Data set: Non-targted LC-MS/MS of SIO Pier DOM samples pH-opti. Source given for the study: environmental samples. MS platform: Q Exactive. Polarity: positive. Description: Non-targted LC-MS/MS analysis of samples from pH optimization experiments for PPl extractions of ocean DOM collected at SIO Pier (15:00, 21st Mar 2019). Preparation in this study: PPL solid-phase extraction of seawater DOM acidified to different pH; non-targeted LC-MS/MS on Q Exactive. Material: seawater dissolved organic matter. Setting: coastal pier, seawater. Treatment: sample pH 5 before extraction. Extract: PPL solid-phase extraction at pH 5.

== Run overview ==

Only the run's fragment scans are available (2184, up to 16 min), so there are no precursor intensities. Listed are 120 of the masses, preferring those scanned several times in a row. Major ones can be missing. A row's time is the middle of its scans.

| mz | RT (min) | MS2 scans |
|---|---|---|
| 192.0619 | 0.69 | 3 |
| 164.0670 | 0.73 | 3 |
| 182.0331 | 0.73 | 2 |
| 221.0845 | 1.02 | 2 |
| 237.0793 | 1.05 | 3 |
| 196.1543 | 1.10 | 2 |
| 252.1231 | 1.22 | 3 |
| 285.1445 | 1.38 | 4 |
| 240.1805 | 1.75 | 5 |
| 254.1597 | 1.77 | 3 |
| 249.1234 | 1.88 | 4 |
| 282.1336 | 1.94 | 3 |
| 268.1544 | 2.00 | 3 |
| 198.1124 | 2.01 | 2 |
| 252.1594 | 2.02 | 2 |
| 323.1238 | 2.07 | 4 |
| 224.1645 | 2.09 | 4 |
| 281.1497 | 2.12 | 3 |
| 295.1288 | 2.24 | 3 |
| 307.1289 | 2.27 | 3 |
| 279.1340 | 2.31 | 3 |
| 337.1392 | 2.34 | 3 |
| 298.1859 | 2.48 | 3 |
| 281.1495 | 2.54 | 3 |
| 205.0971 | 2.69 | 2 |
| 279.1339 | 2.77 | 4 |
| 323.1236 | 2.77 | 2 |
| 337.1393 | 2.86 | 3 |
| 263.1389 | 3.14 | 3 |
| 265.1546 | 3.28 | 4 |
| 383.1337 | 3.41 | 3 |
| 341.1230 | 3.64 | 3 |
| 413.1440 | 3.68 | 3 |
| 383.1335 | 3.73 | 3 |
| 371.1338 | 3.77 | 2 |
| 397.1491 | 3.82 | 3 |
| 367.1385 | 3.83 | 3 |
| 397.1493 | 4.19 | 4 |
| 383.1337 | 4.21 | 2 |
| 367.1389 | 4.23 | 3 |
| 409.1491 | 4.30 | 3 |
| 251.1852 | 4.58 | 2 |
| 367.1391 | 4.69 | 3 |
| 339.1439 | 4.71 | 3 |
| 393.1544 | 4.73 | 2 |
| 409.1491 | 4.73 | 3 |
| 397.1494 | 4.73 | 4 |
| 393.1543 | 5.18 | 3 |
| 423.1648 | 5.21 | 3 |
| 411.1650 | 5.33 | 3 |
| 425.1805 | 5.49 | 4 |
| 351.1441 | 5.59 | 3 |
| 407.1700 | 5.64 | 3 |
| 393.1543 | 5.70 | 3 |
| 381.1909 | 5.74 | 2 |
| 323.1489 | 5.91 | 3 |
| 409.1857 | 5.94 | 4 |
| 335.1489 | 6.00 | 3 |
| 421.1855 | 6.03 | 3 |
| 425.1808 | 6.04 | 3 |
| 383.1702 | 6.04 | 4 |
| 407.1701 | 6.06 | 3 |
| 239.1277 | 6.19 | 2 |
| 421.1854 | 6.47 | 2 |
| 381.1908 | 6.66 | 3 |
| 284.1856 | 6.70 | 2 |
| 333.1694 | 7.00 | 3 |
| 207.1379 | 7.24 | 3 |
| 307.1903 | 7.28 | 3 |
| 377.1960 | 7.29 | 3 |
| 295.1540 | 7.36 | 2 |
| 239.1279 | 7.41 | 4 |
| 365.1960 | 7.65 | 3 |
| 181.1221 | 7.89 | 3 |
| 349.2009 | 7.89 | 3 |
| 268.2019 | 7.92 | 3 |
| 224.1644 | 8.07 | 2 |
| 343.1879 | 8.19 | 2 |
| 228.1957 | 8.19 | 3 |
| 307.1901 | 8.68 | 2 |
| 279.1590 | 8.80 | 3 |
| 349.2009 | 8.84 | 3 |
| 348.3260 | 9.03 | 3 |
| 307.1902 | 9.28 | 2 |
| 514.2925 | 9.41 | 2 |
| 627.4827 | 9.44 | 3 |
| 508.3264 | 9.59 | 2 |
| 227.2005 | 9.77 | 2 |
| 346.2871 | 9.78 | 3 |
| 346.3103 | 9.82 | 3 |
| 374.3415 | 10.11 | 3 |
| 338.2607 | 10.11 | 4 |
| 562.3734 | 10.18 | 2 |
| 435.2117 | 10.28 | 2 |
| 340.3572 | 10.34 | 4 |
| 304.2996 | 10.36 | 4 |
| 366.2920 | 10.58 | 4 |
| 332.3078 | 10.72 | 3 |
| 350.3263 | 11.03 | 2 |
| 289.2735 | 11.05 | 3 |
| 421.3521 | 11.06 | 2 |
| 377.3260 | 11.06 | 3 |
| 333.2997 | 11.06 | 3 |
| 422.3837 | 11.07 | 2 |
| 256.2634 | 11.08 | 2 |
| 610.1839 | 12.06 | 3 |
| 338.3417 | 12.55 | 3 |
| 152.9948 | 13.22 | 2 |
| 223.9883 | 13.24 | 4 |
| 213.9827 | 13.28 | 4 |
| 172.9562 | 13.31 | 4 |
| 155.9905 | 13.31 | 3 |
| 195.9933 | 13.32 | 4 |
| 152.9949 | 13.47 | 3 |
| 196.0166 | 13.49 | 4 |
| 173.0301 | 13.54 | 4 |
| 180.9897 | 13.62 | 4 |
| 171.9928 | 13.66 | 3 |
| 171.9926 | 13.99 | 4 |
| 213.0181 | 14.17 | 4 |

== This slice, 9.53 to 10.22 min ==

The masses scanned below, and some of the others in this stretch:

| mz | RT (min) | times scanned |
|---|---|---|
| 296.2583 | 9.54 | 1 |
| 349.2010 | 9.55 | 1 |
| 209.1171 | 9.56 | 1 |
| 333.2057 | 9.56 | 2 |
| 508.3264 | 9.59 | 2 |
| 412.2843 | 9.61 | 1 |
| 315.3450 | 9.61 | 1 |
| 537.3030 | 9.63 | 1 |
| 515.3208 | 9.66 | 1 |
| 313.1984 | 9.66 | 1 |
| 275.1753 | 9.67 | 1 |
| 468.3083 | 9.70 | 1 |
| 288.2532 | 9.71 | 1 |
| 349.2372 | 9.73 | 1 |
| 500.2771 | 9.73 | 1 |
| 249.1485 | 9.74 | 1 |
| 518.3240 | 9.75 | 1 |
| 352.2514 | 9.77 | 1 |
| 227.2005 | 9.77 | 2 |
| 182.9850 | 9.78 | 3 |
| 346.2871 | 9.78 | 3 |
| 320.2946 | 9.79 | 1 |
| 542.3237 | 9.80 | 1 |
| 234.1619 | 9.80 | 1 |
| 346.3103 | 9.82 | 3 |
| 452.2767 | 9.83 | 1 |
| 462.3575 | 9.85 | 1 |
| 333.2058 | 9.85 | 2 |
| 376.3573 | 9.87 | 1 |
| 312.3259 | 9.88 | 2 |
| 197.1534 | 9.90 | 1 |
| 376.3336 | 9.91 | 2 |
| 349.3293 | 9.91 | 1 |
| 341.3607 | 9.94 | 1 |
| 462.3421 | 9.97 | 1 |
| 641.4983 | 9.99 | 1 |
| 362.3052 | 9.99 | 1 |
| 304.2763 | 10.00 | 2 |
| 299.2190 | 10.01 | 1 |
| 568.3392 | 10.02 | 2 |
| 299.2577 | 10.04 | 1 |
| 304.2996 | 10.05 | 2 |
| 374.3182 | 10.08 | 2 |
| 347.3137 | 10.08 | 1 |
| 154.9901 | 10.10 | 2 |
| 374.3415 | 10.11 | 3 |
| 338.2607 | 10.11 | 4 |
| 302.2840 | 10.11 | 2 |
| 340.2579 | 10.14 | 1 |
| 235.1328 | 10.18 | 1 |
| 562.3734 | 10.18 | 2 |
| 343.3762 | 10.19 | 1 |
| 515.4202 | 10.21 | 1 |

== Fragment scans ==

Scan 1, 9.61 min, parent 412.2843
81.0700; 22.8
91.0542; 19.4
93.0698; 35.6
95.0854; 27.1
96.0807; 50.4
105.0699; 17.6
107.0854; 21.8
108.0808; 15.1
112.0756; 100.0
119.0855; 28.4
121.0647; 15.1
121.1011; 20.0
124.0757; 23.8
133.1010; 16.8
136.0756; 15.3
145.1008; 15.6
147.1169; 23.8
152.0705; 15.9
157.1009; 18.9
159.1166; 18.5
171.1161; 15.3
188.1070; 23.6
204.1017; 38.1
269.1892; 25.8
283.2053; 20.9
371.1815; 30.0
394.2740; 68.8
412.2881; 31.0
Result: Ion formula C26H38NO3+; adduct and structure open. Estimated probability 0.99.
Annotated peaks:
  81.0700: C6H9+
  91.0542: C7H7+
  93.0698: C7H9+
  95.0854: C7H11+
  96.0807: C6H10N+
  105.0699: C8H9+
  107.0854: C8H11+
  108.0808: C7H10N+
  112.0756: C6H10NO+
  119.0855: C9H11+
  121.0647: C8H9O+
  121.1011: C9H13+
  124.0757: C7H10NO+
  133.1010: C10H13+
  136.0756: C8H10NO+
  145.1008: C11H13+
  147.1169: C11H15+
  152.0705: C8H10NO2+
  157.1009: C12H13+
  159.1166: C12H15+
  171.1161: C13H15+
  188.1070: C12H14NO+
  204.1017: C12H14NO2+
  269.1892: C19H25O+
  283.2053: C20H27O+
  394.2740: C26H36NO2+
  412.2881: C26H38NO3+ precursor

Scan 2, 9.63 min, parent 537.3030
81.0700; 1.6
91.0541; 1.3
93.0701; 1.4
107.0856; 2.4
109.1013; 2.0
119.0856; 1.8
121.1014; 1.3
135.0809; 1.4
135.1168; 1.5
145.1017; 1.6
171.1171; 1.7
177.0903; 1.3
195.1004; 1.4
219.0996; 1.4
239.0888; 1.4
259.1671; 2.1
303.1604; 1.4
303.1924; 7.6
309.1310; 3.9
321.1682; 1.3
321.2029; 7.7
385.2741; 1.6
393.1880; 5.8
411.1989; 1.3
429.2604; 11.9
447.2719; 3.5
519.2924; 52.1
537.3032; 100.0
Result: C27H46NaO9+; most likely C27H46O9 as [M+Na]+. No structure assigned. Estimated probability 0.96.
Annotated peaks:
  107.0856: C8H11+
  259.1671: C15H24NaO2+
  303.1924: C17H28NaO3+
  309.1310: C14H22NaO6+
  321.2029: C17H30NaO4+
  393.1880: C19H30NaO7+
  429.2604: C24H38NaO5+
  447.2719: C24H40NaO6+
  519.2924: C27H44NaO8+
  537.3032: C27H46NaO9+ precursor

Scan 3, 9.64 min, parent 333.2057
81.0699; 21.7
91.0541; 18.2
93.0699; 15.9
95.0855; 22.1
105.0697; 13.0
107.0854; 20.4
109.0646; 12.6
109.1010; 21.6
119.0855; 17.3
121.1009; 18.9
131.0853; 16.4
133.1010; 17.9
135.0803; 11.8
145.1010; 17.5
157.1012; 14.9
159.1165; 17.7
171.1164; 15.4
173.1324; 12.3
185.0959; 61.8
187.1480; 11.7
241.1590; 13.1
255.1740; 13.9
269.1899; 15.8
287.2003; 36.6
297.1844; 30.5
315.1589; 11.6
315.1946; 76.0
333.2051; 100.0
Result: C20H29O4+; most likely C20H28O4 as [M+H]+. No structure assigned. Estimated probability 0.84.
Annotated peaks:
  81.0699: C6H9+
  91.0541: C7H7+
  93.0699: C7H9+
  95.0855: C7H11+
  105.0697: C8H9+
  107.0854: C8H11+
  109.0646: C7H9O+
  109.1010: C8H13+
  119.0855: C9H11+
  121.1009: C9H13+
  131.0853: C10H11+
  133.1010: C10H13+
  135.0803: C9H11O+
  145.1010: C11H13+
  157.1012: C12H13+
  159.1165: C12H15+
  171.1164: C13H15+
  173.1324: C13H17+
  185.0959: C13H13O+
  187.1480: C14H19+
  241.1590: C17H21O+
  255.1740: C18H23O+
  269.1899: C19H25O+
  287.2003: C19H27O2+
  297.1844: C20H25O2+
  315.1946: C20H27O3+
  333.2051: C20H29O4+ precursor

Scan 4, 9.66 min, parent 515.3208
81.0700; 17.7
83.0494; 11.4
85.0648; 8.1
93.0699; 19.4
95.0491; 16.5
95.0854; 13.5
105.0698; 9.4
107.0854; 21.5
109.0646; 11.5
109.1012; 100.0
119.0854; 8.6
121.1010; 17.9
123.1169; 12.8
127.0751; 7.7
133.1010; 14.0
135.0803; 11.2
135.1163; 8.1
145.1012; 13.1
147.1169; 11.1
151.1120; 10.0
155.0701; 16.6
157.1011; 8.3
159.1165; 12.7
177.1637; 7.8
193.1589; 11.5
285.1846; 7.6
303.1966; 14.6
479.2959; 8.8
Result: Elutes with scan 2, and the two masses fit one molecule, C27H46O9, as [M+Na]+ there and [M+H]+ here. That would make the ion C27H47O9+.
Annotated peaks:
  81.0700: C6H9+
  83.0494: C5H7O+
  85.0648: C5H9O+
  93.0699: C7H9+
  95.0491: C6H7O+
  95.0854: C7H11+
  105.0698: C8H9+
  107.0854: C8H11+
  109.0646: C7H9O+
  109.1012: C8H13+
  119.0854: C9H11+
  121.1010: C9H13+
  123.1169: C9H15+
  127.0751: C7H11O2+
  133.1010: C10H13+
  135.0803: C9H11O+
  135.1163: C10H15+
  145.1012: C11H13+
  147.1169: C11H15+
  151.1120: C10H15O+
  155.0701: C8H11O3+
  157.1011: C12H13+
  159.1165: C12H15+
  177.1637: C13H21+
  193.1589: C13H21O+

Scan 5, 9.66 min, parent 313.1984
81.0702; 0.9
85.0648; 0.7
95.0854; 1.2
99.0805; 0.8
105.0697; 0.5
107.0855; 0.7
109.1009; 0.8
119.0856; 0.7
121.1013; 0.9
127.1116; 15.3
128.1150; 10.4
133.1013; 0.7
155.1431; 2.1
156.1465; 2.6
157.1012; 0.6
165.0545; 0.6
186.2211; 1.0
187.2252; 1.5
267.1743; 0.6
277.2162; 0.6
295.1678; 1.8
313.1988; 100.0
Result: C15H30NaO5+; most likely C15H30O5 as [M+Na]+. No structure assigned. Another ion of the same compound would help confirm this. Estimated probability 0.92.
Annotated peaks:
  81.0702: C6H9+
  85.0648: C5H9O+
  95.0854: C7H11+
  99.0805: C6H11O+
  107.0855: C8H11+
  109.1009: C8H13+
  119.0856: C9H11+
  121.1013: C9H13+
  127.1116: C8H15O+
  133.1013: C10H13+
  155.1431: C10H19O+
  313.1988: C15H30NaO5+ precursor

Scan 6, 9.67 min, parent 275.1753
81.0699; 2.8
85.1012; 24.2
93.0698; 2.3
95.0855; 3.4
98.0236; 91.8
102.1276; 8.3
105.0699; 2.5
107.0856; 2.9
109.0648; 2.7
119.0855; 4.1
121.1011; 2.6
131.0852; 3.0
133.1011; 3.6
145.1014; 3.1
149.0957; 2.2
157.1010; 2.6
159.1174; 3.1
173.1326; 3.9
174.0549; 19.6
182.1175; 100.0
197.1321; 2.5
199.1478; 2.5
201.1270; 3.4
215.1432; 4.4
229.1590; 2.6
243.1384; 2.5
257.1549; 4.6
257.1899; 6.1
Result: C16H23N2O2+; most likely C16H22N2O2 as [M+H]+. No structure assigned. Estimated probability 0.95. Likely class: Benzene and substituted derivatives.
Annotated peaks:
  85.1012: C6H13+
  98.0236: C4H4NO2+
  102.1276: C6H16N+
  119.0855: C9H11+
  174.0549: C10H8NO2+
  182.1175: C10H16NO2+
  215.1432: C15H19O+

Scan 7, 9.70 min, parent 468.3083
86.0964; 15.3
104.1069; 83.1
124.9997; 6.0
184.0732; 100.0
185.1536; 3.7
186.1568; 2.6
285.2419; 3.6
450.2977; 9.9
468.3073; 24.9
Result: Fragments are those of a lysophosphatidylcholine. Mass fits LPC 14:0, C22H46NO7P, as [M+H]+. Branching and the place of the chain on the backbone are not determined.
Annotated peaks:
  86.0964: C5H12N+
  104.1069: C5H14NO+
  124.9997: C2H6O4P+
  184.0732: C5H15NO4P+
  450.2977: C22H45NO6P+
  468.3073: C22H47NO7P+ precursor

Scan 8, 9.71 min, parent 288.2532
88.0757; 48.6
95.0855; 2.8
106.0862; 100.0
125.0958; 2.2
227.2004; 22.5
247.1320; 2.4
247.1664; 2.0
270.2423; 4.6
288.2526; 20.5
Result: Putatively Lauryl diethanolamide (C16H33NO3, [M+H]+): CCCCCCCCCCCC(=O)N(CCO)CCO Branching and double-bond position are not determined by this spectrum.
Annotated peaks:
  88.0757: C4H10NO+
  95.0855: C7H11+
  106.0862: C4H12NO2+
  227.2004: C14H27O2+
  270.2423: C16H32NO2+
  288.2526: C16H34NO3+ precursor

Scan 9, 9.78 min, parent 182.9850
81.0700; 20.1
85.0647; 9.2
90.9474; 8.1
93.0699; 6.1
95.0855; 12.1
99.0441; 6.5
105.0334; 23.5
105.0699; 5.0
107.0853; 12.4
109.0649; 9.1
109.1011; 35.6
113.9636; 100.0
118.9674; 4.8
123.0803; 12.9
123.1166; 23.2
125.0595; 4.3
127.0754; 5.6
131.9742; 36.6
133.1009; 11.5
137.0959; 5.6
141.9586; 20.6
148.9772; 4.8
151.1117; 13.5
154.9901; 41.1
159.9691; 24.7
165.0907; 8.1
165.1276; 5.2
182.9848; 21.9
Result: Reads as iron adduct ion (FeC5H7N2O2+). This scan alone may not settle the call. Estimated probability 0.92.

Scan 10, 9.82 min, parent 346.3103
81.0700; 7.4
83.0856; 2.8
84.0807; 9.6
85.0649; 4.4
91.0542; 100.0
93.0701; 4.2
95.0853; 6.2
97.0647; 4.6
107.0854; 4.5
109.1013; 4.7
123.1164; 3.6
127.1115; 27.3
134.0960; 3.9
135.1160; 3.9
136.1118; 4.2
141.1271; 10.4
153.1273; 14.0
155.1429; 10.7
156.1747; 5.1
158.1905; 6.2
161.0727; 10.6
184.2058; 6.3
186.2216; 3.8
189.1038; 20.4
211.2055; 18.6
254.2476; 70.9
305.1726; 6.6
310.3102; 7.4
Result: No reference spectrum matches. Candidate ion formulas, none certain: C23H40NO+, score 0.81. The first would be C23H39NO as [M+H]+. If C23H40NO+: peaks explained: 254.2476 C16H32NO+, 211.2055 C14H27O+, 184.2058 C12H26N+, 158.1905 C10H24N+, 156.1747 C10H22N+, 155.1429 C10H19O+, 153.1273 C10H17O+, 141.1271 C9H17O+, 136.1118 C9H14N+, 127.1115 C8H15O+, 109.1013 C8H13+, 107.0854 C8H11+, 97.0647 C6H9O+, 95.0853 C7H11+, 93.0701 C7H9+, 91.0542 C7H7+, 85.0649 C5H9O+, 84.0807 C5H10N+, 81.0700 C6H9+.

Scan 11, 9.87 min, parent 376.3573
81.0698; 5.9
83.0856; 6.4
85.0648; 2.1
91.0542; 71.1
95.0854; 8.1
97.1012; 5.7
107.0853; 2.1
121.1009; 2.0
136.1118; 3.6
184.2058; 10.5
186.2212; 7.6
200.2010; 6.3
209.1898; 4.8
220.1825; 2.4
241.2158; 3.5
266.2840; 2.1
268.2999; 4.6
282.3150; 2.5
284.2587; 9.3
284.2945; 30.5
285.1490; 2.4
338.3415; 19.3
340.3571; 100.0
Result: Ion formula C25H46NO+; adduct and structure open. Estimated probability 0.99.
Annotated peaks:
  81.0698: C6H9+
  83.0856: C6H11+
  91.0542: C7H7+
  95.0854: C7H11+
  97.1012: C7H13+
  184.2058: C12H26N+
  186.2212: C12H28N+
  200.2010: C12H26NO+
  209.1898: C14H25O+
  268.2999: C18H38N+
  284.2945: C18H38NO+
  338.3415: C22H44NO+

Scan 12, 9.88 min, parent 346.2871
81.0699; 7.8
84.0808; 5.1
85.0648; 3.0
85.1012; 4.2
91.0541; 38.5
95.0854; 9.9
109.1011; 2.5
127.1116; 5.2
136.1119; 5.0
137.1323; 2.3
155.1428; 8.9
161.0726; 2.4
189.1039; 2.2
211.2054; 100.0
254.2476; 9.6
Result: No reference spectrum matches. Candidate ion formulas, none certain: C20H41ClNO+, score 0.09. Small ions: 155.1428 C10H19O+, 127.1116 C8H15O+, 95.0854 C7H11+, 91.0541 C7H7+, 84.0808 C5H10N+, 81.0699 C6H9+. Often a marker: 91.0541 (benzyl or tropylium); isomers are possible.

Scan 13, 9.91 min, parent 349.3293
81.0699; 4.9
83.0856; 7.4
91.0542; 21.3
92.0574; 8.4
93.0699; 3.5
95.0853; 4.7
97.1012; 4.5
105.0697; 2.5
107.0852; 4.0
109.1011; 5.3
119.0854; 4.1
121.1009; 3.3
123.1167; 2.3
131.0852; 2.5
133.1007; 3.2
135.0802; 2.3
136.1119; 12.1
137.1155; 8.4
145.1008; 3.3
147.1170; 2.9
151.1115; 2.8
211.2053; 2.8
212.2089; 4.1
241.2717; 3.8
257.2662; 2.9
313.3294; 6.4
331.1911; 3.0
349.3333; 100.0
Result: Ion formula C23H42NO+; adduct and structure open. What was isolated is the M+1 isotope of that ion. Estimated probability 0.93.

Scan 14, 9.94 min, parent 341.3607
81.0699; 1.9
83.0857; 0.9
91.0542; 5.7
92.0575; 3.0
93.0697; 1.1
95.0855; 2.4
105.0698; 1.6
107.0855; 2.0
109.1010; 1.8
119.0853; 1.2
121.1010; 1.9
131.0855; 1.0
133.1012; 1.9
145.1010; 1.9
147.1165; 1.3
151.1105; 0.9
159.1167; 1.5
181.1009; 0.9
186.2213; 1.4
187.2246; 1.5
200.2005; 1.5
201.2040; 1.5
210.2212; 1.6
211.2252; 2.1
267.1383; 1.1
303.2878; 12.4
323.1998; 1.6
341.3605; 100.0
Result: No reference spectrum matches. No confident formula. Small ions: 133.1012 C10H13+, 131.0855 C10H11+, 121.1010 C9H13+, 119.0853 C9H11+, 109.1010 C8H13+, 107.0855 C8H11+, 105.0698 C8H9+, 95.0855 C7H11+, 93.0697 C7H9+, 91.0542 C7H7+, 83.0857 C6H11+, 81.0699 C6H9+. Often a marker: 91.0542 (benzyl or tropylium); isomers are possible.

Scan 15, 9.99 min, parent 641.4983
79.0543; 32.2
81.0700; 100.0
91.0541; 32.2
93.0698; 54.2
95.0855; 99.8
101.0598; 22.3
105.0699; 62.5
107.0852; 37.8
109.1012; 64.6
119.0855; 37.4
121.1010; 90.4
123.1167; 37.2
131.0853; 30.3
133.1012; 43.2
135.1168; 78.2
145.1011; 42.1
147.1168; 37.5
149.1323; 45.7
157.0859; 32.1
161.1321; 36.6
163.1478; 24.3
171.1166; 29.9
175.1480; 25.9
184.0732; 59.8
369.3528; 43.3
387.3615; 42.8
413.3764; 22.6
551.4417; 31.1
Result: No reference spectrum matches. Candidate ion formulas, none certain: C37H69O8+, score 0.88. The first would be C37H68O8 as [M+H]+. If C37H69O8+: assigned ions: 387.3615 C27H47O+, 175.1480 C13H19+, 171.1166 C13H15+, 163.1478 C12H19+, 161.1321 C12H17+, 157.0859 C8H13O3+, 149.1323 C11H17+, 147.1168 C11H15+, 145.1011 C11H13+, 135.1168 C10H15+, 133.1012 C10H13+, 131.0853 C10H11+, 123.1167 C9H15+, 121.1010 C9H13+, 119.0855 C9H11+, 109.1012 C8H13+, 107.0852 C8H11+, 105.0699 C8H9+, 101.0598 C5H9O2+, 95.0855 C7H11+, 93.0698 C7H9+, 91.0541 C7H7+, 81.0700 C6H9+, 79.0543 C6H7+.

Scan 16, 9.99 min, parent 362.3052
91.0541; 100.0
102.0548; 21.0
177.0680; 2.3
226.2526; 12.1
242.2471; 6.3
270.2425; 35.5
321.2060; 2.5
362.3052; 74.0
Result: Tentatively C[N+](C)(CCCCCCCCCCCCCC(=O)O)Cc1ccccc1 or a related isomer (C23H40NO2, [M]+). Estimated probability 0.53.
Annotated peaks:
  91.0541: C7H7+
  102.0548: C4H8NO2+
  226.2526: C15H32N+
  242.2471: C15H32NO+
  270.2425: C16H32NO2+
  362.3052: C23H40NO2+ precursor

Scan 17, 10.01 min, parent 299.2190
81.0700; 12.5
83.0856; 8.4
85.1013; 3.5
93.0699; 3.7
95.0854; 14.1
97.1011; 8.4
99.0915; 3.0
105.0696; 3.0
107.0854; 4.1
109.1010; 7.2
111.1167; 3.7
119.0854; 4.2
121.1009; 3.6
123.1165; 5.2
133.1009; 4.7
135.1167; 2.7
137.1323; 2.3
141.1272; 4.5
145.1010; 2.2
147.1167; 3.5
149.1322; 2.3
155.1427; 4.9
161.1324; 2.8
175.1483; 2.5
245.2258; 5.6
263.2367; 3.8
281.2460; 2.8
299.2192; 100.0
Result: C15H32NaO4+; most likely C15H32O4 as [M+Na]+. No structure assigned. Another ion of the same compound would help confirm this. Estimated probability 0.82.
Annotated peaks:
  81.0700: C6H9+
  83.0856: C6H11+
  85.1013: C6H13+
  93.0699: C7H9+
  95.0854: C7H11+
  97.1011: C7H13+
  105.0696: C8H9+
  107.0854: C8H11+
  109.1010: C8H13+
  111.1167: C8H15+
  119.0854: C9H11+
  121.1009: C9H13+
  123.1165: C9H15+
  133.1009: C10H13+
  135.1167: C10H15+
  137.1323: C10H17+
  141.1272: C9H17O+
  147.1167: C11H15+
  149.1322: C11H17+
  155.1427: C10H19O+
  161.1324: C12H17+
  175.1483: C13H19+
  299.2192: C15H32NaO4+ precursor

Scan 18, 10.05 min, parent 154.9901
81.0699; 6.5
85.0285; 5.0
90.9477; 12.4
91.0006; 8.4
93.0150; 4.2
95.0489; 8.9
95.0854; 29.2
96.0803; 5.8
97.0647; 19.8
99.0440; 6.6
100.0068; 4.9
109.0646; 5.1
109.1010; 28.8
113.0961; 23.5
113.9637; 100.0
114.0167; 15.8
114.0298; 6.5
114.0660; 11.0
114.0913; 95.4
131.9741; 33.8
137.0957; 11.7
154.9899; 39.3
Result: Reads as iron adduct ion (FeC4H7N2O+). Estimated probability 0.92.

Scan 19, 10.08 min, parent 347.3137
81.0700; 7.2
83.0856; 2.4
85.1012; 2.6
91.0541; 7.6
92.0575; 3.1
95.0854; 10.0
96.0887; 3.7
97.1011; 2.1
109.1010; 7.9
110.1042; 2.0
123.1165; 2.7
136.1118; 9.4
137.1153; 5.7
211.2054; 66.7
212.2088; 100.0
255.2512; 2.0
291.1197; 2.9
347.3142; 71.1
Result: Tentative composition C23H40NO+. What was isolated is the M+1 isotope of that ion.

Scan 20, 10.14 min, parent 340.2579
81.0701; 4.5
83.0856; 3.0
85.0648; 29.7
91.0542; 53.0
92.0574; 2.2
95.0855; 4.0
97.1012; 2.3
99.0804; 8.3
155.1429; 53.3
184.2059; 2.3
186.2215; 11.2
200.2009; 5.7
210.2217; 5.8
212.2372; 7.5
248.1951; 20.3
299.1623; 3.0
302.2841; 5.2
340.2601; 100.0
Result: Tentative composition C21H37ClN+. What was isolated is the M+2 isotope of that ion.

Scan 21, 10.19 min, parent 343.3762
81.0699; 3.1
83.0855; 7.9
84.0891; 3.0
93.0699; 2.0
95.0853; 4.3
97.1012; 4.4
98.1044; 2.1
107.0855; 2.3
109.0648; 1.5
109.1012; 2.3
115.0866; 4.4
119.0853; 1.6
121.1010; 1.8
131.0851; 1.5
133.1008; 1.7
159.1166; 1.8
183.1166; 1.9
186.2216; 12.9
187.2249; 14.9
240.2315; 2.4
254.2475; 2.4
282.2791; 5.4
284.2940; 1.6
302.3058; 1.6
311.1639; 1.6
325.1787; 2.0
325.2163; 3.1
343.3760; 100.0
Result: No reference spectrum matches. No confident formula. Small ions: 133.1008 C10H13+, 131.0851 C10H11+, 121.1010 C9H13+, 119.0853 C9H11+, 115.0866 C5H11N2O+, 109.1012 C8H13+, 109.0648 C7H9O+, 107.0855 C8H11+, 97.1012 C7H13+, 95.0853 C7H11+, 93.0699 C7H9+, 83.0855 C6H11+, 81.0699 C6H9+.

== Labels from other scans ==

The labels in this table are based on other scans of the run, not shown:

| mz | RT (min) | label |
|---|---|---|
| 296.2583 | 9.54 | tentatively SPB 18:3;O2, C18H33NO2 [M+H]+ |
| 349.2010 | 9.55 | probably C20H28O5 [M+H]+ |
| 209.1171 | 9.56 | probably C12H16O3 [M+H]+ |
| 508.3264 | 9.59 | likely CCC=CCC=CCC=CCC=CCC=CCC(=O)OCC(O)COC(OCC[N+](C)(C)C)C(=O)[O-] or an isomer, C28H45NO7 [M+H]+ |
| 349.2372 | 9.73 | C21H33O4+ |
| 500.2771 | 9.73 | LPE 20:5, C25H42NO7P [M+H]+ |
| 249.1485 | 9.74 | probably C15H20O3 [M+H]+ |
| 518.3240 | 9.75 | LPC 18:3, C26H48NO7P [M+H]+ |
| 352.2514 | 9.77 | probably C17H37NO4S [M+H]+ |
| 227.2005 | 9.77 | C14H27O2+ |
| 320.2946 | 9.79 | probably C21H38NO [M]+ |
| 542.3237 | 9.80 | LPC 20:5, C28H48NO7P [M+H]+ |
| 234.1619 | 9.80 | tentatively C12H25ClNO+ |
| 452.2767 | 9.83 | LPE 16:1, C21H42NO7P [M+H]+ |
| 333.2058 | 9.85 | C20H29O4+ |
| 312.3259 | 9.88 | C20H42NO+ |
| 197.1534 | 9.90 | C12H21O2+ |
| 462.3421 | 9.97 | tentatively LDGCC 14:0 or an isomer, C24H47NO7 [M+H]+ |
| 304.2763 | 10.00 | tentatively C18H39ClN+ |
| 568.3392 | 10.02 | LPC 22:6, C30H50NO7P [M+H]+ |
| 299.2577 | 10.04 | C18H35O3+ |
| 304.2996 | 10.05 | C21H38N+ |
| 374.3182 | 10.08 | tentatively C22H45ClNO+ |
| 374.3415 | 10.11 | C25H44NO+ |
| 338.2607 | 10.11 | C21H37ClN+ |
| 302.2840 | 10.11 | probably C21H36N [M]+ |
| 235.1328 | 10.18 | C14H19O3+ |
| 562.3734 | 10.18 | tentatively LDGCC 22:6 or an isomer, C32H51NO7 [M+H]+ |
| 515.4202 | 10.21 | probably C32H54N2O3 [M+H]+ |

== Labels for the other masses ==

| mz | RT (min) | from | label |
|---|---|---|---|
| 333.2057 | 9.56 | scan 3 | probably C20H28O4 [M+H]+ |
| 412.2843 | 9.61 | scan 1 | C26H38NO3+ |
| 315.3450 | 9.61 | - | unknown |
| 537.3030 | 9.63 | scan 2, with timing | probably [M+Na]+ of the molecule that gives 515.3208 (C27H46O9) |
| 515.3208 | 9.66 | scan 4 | probably C27H46O9 [M+H]+ |
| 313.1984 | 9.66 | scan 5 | probably C15H30O5 [M+Na]+ |
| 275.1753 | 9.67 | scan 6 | probably C16H22N2O2 [M+H]+ |
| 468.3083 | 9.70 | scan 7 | LPC 14:0, C22H46NO7P [M+H]+ |
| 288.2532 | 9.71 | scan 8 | putatively Lauryl diethanolamide or an isomer, C16H33NO3 [M+H]+, usually a lab contaminant |
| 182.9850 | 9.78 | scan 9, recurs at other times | probably an iron adduct ion (perhaps background, or a peak's tail) |
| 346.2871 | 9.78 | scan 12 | unknown |
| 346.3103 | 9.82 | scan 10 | unknown |
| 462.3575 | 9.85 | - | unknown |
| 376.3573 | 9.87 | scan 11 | C25H46NO+ |
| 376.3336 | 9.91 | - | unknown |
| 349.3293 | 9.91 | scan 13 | perhaps an isotope peak of C23H42NO+ |
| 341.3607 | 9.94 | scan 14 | unknown |
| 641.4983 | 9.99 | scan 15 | unknown |
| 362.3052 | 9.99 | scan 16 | tentatively C[N+](C)(CCCCCCCCCCCCCC(=O)O)Cc1ccccc1 or an isomer, C23H40NO2 [M]+ |
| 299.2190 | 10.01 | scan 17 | probably C15H32O4 [M+Na]+ |
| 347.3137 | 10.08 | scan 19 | perhaps an isotope peak of C23H40NO+ |
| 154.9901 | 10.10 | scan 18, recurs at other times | probably an iron adduct ion (perhaps background, or a peak's tail) |
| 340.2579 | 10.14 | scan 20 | perhaps an isotope peak of C21H37ClN+ |
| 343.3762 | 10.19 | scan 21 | unknown |

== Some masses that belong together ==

- At 9.66 min, 2 masses probably come from one molecule, C27H46O9: 515.3208 [M+H]+ and 537.3030 [M+Na]+.